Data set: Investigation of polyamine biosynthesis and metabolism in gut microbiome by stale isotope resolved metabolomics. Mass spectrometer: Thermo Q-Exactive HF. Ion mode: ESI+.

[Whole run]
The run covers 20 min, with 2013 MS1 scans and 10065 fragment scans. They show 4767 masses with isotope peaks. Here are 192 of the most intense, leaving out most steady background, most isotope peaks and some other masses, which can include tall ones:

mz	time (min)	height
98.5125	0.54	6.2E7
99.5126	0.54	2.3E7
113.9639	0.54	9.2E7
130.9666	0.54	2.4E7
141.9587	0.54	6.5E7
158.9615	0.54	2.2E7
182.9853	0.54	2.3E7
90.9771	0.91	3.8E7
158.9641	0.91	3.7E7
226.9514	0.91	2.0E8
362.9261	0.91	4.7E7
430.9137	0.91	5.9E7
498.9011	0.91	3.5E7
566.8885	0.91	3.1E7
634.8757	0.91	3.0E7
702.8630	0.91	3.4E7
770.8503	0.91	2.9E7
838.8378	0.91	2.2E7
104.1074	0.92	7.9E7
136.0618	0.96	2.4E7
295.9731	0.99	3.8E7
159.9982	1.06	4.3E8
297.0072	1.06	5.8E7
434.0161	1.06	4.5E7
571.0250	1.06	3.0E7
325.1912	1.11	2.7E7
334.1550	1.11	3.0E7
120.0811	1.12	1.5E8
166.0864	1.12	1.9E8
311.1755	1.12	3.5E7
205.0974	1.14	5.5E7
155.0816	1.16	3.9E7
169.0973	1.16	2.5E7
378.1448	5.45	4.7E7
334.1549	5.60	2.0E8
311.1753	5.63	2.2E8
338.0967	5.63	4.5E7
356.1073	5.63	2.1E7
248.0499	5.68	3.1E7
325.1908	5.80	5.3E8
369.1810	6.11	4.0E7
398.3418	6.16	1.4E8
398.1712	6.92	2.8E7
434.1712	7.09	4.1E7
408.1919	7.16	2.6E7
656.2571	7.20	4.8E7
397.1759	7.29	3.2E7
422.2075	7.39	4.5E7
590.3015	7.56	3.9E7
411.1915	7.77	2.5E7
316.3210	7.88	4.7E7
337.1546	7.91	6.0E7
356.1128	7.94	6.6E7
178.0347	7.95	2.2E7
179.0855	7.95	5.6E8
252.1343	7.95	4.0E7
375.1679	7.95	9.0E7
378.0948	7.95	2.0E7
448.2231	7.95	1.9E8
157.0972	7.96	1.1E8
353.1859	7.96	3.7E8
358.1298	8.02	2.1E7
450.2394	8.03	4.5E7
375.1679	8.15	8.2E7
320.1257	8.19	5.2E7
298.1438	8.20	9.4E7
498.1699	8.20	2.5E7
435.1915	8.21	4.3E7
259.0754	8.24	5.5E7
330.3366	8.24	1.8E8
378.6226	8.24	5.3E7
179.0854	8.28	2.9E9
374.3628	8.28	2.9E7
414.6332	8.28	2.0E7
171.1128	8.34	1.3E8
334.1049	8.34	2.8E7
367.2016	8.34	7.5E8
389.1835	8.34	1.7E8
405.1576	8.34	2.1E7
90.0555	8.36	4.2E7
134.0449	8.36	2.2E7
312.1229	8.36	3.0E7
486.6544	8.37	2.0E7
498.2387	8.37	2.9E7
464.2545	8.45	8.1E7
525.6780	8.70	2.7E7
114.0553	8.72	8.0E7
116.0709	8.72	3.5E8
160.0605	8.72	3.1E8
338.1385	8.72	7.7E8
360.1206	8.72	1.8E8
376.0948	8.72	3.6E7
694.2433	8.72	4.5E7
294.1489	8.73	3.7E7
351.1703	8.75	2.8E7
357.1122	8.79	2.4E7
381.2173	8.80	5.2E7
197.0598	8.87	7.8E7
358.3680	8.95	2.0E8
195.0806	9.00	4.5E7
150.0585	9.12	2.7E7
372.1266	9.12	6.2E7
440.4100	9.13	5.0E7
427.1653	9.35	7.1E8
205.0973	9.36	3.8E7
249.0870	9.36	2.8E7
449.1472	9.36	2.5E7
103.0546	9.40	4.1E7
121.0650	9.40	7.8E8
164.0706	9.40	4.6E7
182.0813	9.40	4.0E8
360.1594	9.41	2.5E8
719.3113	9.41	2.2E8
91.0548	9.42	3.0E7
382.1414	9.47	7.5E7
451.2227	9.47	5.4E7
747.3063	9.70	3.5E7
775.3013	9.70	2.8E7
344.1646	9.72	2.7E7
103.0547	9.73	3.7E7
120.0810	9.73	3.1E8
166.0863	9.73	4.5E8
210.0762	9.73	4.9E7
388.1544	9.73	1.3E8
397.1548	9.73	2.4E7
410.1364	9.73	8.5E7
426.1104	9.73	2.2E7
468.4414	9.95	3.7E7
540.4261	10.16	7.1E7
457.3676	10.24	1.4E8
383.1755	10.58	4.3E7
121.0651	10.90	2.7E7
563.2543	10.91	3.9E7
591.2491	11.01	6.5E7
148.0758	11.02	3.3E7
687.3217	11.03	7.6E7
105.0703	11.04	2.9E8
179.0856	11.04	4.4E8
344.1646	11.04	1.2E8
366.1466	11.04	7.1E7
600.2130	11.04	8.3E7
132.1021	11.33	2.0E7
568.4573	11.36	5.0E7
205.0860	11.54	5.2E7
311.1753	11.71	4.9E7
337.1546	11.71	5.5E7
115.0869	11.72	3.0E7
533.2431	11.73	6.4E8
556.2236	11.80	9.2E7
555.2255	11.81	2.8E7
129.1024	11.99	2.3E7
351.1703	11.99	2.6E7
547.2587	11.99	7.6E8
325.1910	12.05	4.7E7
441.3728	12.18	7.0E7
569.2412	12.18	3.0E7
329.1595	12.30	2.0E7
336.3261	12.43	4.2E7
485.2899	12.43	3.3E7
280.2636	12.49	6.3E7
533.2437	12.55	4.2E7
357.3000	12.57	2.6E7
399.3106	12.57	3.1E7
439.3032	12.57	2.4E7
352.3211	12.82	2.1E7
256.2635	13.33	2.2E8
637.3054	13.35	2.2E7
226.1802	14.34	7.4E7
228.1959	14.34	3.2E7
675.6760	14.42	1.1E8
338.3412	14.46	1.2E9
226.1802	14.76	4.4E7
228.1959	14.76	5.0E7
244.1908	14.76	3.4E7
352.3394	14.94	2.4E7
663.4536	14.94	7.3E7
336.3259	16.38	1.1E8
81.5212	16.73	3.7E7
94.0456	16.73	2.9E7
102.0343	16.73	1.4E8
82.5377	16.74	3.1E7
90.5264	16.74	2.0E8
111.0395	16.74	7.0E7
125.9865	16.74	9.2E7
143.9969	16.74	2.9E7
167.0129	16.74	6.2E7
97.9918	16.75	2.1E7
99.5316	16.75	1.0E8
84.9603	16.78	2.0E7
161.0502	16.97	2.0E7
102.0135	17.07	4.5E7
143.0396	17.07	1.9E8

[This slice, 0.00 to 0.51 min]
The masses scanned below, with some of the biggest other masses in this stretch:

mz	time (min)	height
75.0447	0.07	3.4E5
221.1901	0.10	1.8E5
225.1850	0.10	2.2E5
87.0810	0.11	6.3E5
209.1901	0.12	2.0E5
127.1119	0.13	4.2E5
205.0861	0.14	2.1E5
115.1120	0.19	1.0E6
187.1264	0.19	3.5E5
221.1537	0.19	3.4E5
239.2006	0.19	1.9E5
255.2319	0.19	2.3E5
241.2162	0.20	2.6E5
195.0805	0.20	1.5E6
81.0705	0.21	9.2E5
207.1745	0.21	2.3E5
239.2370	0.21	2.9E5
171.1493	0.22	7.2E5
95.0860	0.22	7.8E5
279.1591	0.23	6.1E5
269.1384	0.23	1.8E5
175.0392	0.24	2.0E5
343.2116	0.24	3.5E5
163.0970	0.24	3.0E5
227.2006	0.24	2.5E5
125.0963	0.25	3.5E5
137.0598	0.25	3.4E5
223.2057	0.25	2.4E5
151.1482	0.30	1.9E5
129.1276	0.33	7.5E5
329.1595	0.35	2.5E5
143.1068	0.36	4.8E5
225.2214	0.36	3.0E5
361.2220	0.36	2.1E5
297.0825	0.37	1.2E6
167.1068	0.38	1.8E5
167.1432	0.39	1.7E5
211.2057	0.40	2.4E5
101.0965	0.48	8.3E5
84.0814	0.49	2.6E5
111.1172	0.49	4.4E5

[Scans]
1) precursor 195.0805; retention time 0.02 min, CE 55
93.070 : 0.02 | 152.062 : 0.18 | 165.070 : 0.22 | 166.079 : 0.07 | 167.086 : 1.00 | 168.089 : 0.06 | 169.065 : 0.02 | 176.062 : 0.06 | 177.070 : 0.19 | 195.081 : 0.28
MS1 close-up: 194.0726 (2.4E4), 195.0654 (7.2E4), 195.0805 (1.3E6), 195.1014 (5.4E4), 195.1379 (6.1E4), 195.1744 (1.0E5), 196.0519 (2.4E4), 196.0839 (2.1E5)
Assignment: The ion is C14H11O+.
Fragment ions:
  195.081: C14H11O+ (precursor)
  177.070: C14H9+ loss of H2O
  167.086: C13H11+ loss of CO
  165.070: C13H9+ loss of CH2O
  152.062: C12H8+•

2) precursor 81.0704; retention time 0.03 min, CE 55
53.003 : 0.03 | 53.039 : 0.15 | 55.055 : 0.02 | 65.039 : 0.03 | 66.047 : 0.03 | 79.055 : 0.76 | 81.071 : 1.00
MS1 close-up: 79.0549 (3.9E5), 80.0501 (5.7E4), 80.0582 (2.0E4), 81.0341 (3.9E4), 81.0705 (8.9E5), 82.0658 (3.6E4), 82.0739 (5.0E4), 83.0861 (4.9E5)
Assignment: Precursor loses C2H4 to 53.039. Fragments with one fitting formula: 79.055 C6H7+. No formula scored well. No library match.

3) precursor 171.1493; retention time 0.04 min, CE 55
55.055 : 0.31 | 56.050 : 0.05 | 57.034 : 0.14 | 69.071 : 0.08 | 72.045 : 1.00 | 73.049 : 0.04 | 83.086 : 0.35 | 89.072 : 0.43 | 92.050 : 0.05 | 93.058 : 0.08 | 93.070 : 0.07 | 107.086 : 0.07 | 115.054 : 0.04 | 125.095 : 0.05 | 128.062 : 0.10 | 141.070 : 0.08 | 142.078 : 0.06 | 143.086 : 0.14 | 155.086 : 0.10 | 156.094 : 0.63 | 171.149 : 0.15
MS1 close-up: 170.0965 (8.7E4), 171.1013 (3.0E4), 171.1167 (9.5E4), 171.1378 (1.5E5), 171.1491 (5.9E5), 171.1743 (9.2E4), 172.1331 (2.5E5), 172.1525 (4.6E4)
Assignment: C9H19N2O+; most likely C9H18N2O as [M+H]+. No structure assigned.
Possible structures for C9H18N2O [M+H]+ (probability):
  3-Cyclohexyl-1,1-dimethylurea, CN(C)C(=O)NC1CCCCC1: 24%
  none of these: 76%
Fragment ions:
  171.149: C9H19N2O+ (precursor)
  107.086: C8H11+
  93.070: C7H9+
  92.050: C6H6N+
  89.072: C3H9N2O+ loss of C6H10
  83.086: C6H11+ loss of C3H8N2O
  72.045: C3H6NO+ loss of C6H13N
  69.071: C5H9+
  57.034: C3H5O+
  56.050: C3H6N+
  55.055: C4H7+

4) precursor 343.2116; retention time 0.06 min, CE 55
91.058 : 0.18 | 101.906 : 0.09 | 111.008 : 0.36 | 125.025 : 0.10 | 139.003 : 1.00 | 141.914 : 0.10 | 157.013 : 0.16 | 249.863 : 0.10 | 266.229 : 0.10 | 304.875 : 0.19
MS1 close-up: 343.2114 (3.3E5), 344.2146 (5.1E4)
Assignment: The ion is C18H31O6+. Likely class: Carboxylic acids and derivatives. A better scan would help confirm this.
Fragment ions:
  157.013: C6H5O5+
  111.008: C5H3O3+

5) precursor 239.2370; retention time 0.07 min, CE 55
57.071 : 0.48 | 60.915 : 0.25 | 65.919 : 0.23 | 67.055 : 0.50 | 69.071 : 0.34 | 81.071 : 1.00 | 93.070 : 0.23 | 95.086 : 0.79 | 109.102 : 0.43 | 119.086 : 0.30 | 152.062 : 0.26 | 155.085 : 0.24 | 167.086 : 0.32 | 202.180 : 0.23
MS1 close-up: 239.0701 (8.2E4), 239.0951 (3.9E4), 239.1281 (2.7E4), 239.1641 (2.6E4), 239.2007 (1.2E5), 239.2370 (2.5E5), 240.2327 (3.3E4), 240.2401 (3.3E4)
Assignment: The ion is C16H31O+.
Fragment ions:
  109.102: C8H13+
  95.086: C7H11+
  93.070: C7H9+
  81.071: C6H9+
  69.071: C5H9+
  67.055: C5H7+
  57.071: C4H9+

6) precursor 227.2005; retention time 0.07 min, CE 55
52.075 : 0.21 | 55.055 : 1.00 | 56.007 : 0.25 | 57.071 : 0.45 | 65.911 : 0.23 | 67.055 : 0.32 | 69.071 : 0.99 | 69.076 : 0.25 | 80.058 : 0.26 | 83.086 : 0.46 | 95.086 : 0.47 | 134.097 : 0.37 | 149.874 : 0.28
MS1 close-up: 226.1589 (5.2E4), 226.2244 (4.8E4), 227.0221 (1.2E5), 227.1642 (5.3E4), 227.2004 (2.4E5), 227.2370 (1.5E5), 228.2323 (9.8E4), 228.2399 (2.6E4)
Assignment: The ion is C14H27O2+.
Possible structures for C14H26O2 [M+H]+ (probability):
  9E-Dodecenyl acetate, CCC=CCCCCCCCCOC(C)=O: 8%
  Citronellyl isobutyrate, CC(C)=CCCC(C)CCOC(=O)C(C)C: 7%
  3,7-Dimethyloct-6-enyl butyrate, CCCC(=O)OCCC(C)CCC=C(C)C: 5%
  8E-Dodecenyl acetate, CCCC=CCCCCCCCOC(C)=O: 4%
  none of these: 76%
Fragment ions:
  95.086: C7H11+
  83.086: C6H11+
  69.071: C5H9+
  67.055: C5H7+
  57.071: C4H9+
  55.055: C4H7+

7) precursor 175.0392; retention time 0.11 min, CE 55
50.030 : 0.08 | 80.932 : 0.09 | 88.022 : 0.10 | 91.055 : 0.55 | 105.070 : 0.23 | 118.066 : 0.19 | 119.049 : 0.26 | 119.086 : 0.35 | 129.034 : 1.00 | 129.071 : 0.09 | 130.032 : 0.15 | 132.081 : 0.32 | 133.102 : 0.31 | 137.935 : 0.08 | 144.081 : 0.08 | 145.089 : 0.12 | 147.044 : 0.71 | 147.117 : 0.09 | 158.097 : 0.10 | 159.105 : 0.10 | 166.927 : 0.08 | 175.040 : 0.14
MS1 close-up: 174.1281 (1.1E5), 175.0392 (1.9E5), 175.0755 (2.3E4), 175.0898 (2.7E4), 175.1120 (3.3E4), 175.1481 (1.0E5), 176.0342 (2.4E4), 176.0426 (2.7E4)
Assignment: The ion is C10H7O3+.
Fragment ions:
  175.040: C10H7O3+ (precursor)
  147.044: C9H7O2+ loss of CO
  129.034: C9H5O+ loss of CH2O2
  119.049: C8H7O+ loss of C2O2
  91.055: C7H7+ loss of C3O3

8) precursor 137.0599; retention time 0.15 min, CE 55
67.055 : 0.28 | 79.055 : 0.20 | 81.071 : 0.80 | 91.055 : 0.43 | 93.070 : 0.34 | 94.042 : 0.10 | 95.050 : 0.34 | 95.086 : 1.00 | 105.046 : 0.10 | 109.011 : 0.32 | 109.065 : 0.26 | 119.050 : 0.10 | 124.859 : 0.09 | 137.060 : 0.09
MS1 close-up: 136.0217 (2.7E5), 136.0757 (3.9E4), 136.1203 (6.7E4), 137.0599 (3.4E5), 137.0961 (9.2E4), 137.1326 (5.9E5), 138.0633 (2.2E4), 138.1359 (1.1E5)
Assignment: C8H9O2+; most likely C8H8O2 as [M+H]+. No structure assigned. The spectrum may be mixed.
Possible structures for C8H8O2 [M+H]+ (probability):
  Phenylacetic acid, O=C(O)Cc1ccccc1: 10%
  4-Hydroxyphenylacetaldehyde, O=CCc1ccc(O)cc1: 4%
  none of these: 86%
Fragment ions:
  137.060: C8H9O2+ (precursor)
  119.050: C8H7O+ loss of H2O
  109.065: C7H9O+ loss of CO
  95.050: C6H7O+ loss of C2H2O
  94.042: C6H6O+•
  93.070: C7H9+ loss of CO2
  91.055: C7H7+ loss of CH2O2
  81.071: C6H9+ loss of C2O2
  79.055: C6H7+ loss of C2H2O2
  67.055: C5H7+ loss of C3H2O2

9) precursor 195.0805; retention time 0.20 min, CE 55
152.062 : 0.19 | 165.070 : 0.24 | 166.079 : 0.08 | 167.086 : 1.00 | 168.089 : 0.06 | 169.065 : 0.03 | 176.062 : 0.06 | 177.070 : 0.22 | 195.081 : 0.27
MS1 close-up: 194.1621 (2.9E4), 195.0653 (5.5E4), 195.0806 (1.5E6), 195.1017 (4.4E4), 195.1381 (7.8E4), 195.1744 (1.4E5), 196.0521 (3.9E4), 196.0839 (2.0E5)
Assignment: The ion is C14H11O+.
Fragment ions:
  195.081: C14H11O+ (precursor)
  177.070: C14H9+ loss of H2O
  167.086: C13H11+ loss of CO
  165.070: C13H9+ loss of CH2O
  152.062: C12H8+•

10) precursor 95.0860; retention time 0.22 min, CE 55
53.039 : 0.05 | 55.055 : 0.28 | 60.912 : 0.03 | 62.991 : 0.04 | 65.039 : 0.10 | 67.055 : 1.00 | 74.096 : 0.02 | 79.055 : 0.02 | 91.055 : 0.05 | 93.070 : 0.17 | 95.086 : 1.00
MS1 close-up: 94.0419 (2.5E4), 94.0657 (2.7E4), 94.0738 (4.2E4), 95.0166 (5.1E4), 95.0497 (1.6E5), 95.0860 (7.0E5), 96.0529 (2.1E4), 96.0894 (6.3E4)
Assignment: The ion is C7H11+.
Fragment ions:
  95.086: C7H11+ (precursor)
  67.055: C5H7+ loss of C2H4
  65.039: C5H5+ loss of C2H6
  55.055: C4H7+ loss of C3H4
  53.039: C4H5+ loss of C3H6

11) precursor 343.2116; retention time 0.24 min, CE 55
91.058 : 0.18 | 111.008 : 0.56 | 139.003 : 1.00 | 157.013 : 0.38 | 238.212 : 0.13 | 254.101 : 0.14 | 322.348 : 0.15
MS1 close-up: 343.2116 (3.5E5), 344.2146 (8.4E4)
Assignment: C18H31O6+; most likely C18H30O6 as [M+H]+. No structure assigned. Likely class: Carboxylic acids and derivatives.
Possible structures (probability):
  tributyl (Z)-prop-1-ene-1,2,3-tricarboxylate, CCCCOC(=O)C=C(CC(=O)OCCCC)C(=O)OCCCC as [M+H]+: 19%
  Tributyl citrate, CCCCOC(=O)CC(O)(CC(=O)OCCCC)C(=O)OCCCC as [M+H-H2O]+: 6%
  tributyl cyclopropane-1,2,3-tricarboxylate, CCCCOC(=O)C1C(C(=O)OCCCC)C1C(=O)OCCCC as [M+H]+: 3%
  none of these: 72%
Fragment ions:
  157.013: C6H5O5+
  111.008: C5H3O3+

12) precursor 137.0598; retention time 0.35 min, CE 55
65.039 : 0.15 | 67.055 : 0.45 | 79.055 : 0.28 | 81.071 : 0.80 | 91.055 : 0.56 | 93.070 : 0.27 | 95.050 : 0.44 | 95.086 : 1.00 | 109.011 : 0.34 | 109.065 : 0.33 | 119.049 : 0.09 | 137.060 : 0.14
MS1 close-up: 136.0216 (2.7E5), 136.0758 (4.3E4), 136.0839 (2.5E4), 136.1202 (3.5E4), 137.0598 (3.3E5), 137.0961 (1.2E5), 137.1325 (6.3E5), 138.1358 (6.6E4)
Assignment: C8H9O2+; most likely C8H8O2 as [M+H]+. No structure assigned. The spectrum may be mixed.
Possible structures for C8H8O2 [M+H]+ (probability):
  Phenylacetic acid, O=C(O)Cc1ccccc1: 10%
  4-Hydroxyphenylacetaldehyde, O=CCc1ccc(O)cc1: 4%
  none of these: 86%
Fragment ions:
  137.060: C8H9O2+ (precursor)
  119.049: C8H7O+ loss of H2O
  109.065: C7H9O+ loss of CO
  95.050: C6H7O+ loss of C2H2O
  93.070: C7H9+ loss of CO2
  91.055: C7H7+ loss of CH2O2
  81.071: C6H9+ loss of C2O2
  79.055: C6H7+ loss of C2H2O2
  67.055: C5H7+ loss of C3H2O2
  65.039: C5H5+ loss of C3H4O2

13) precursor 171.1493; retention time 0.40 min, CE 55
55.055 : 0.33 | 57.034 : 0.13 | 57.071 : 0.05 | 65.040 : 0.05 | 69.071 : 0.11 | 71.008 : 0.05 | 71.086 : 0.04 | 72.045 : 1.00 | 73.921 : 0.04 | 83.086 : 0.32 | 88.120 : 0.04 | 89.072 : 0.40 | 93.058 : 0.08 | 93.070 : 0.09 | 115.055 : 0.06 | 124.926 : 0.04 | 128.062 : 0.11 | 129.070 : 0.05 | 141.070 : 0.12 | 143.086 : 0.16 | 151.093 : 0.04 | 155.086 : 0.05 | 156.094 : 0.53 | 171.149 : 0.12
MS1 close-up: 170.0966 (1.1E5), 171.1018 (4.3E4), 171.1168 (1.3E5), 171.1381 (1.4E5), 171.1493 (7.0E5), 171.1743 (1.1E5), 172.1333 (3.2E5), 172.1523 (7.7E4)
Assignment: C9H19N2O+; most likely C9H18N2O as [M+H]+. No structure assigned.
Possible structures for C9H18N2O [M+H]+ (probability):
  3-Cyclohexyl-1,1-dimethylurea, CN(C)C(=O)NC1CCCCC1: 19%
  none of these: 81%
Fragment ions:
  171.149: C9H19N2O+ (precursor)
  93.070: C7H9+
  89.072: C3H9N2O+ loss of C6H10
  83.086: C6H11+ loss of C3H8N2O
  72.045: C3H6NO+ loss of C6H13N
  69.071: C5H9+
  65.040: C5H5+
  57.071: C4H9+
  57.034: C3H5O+
  55.055: C4H7+

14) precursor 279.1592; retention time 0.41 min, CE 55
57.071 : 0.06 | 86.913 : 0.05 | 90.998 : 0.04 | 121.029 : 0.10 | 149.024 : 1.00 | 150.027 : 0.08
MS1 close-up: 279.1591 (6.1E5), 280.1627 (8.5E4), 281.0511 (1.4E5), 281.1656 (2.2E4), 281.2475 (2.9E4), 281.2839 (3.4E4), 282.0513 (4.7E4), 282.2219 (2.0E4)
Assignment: C16H23O4+; most likely C16H22O4 as [M+H]+. No structure assigned. Likely class: Benzene and substituted derivatives.
Fragment ions:
  149.024: C8H5O3+
  121.029: C7H5O2+
  57.071: C4H9+

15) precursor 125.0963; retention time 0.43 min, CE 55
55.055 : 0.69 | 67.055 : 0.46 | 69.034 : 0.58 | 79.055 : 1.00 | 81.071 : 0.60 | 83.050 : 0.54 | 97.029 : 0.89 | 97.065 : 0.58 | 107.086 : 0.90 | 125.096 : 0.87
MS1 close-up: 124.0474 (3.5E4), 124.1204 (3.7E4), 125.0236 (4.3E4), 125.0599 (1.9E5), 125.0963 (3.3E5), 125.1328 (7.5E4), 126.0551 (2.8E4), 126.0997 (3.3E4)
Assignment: The ion is C8H13O+.
Fragment ions:
  125.096: C8H13O+ (precursor)
  107.086: C8H11+ loss of H2O
  97.065: C6H9O+ loss of C2H4
  83.050: C5H7O+ loss of C3H6
  81.071: C6H9+ loss of C2H4O
  79.055: C6H7+ loss of C2H6O
  69.034: C4H5O+ loss of C4H8
  67.055: C5H7+ loss of C3H6O
  55.055: C4H7+ loss of C4H6O

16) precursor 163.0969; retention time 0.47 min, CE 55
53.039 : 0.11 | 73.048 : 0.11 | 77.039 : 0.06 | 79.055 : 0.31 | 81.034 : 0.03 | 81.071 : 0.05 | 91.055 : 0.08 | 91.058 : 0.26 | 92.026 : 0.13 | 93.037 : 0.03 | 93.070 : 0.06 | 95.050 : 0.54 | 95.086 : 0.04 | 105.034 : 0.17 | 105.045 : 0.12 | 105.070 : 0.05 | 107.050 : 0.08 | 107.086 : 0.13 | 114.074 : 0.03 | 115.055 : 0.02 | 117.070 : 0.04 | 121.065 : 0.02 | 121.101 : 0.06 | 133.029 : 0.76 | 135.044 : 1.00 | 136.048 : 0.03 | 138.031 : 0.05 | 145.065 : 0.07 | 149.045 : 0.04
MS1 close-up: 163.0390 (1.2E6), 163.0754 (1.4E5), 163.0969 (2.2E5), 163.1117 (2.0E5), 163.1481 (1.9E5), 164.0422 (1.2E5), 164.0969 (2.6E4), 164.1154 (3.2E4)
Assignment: Fragments with one fitting formula: 105.045 C6H5N2+. No formula scored well. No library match. The spectrum may be mixed.

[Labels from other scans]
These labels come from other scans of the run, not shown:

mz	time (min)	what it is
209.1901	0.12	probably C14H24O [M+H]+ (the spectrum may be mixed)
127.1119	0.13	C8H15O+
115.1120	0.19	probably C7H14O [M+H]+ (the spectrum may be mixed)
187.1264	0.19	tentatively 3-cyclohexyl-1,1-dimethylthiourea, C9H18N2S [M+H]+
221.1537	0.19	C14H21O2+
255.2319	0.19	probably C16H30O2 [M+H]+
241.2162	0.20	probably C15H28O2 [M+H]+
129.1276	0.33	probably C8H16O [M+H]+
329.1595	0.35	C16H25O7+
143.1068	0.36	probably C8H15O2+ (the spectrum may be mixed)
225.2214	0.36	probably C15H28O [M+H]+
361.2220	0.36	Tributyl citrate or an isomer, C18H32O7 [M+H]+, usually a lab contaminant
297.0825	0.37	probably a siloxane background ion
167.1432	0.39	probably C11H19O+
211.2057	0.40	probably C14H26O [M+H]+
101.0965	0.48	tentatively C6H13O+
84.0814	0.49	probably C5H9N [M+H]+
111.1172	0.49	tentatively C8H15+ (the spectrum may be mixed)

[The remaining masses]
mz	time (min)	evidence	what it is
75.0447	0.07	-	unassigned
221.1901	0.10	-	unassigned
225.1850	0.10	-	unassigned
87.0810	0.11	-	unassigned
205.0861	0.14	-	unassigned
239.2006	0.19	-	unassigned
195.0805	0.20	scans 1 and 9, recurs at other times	C14H11O+ (perhaps background, or a peak's tail)
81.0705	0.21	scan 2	unassigned
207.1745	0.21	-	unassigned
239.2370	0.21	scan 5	C16H31O+
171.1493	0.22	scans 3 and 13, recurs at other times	probably C9H18N2O [M+H]+ (perhaps background, or a peak's tail)
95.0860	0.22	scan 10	C7H11+
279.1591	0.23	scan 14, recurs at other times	probably C16H22O4 [M+H]+ (perhaps background, or a peak's tail)
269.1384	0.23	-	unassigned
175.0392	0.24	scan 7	C10H7O3+
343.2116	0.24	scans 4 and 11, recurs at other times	probably C18H30O6 [M+H]+ (perhaps background, or a peak's tail)
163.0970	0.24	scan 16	unassigned
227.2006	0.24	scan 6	C14H27O2+
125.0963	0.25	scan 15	C8H13O+
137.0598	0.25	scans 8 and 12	probably C8H8O2 [M+H]+ (the spectrum may be mixed)
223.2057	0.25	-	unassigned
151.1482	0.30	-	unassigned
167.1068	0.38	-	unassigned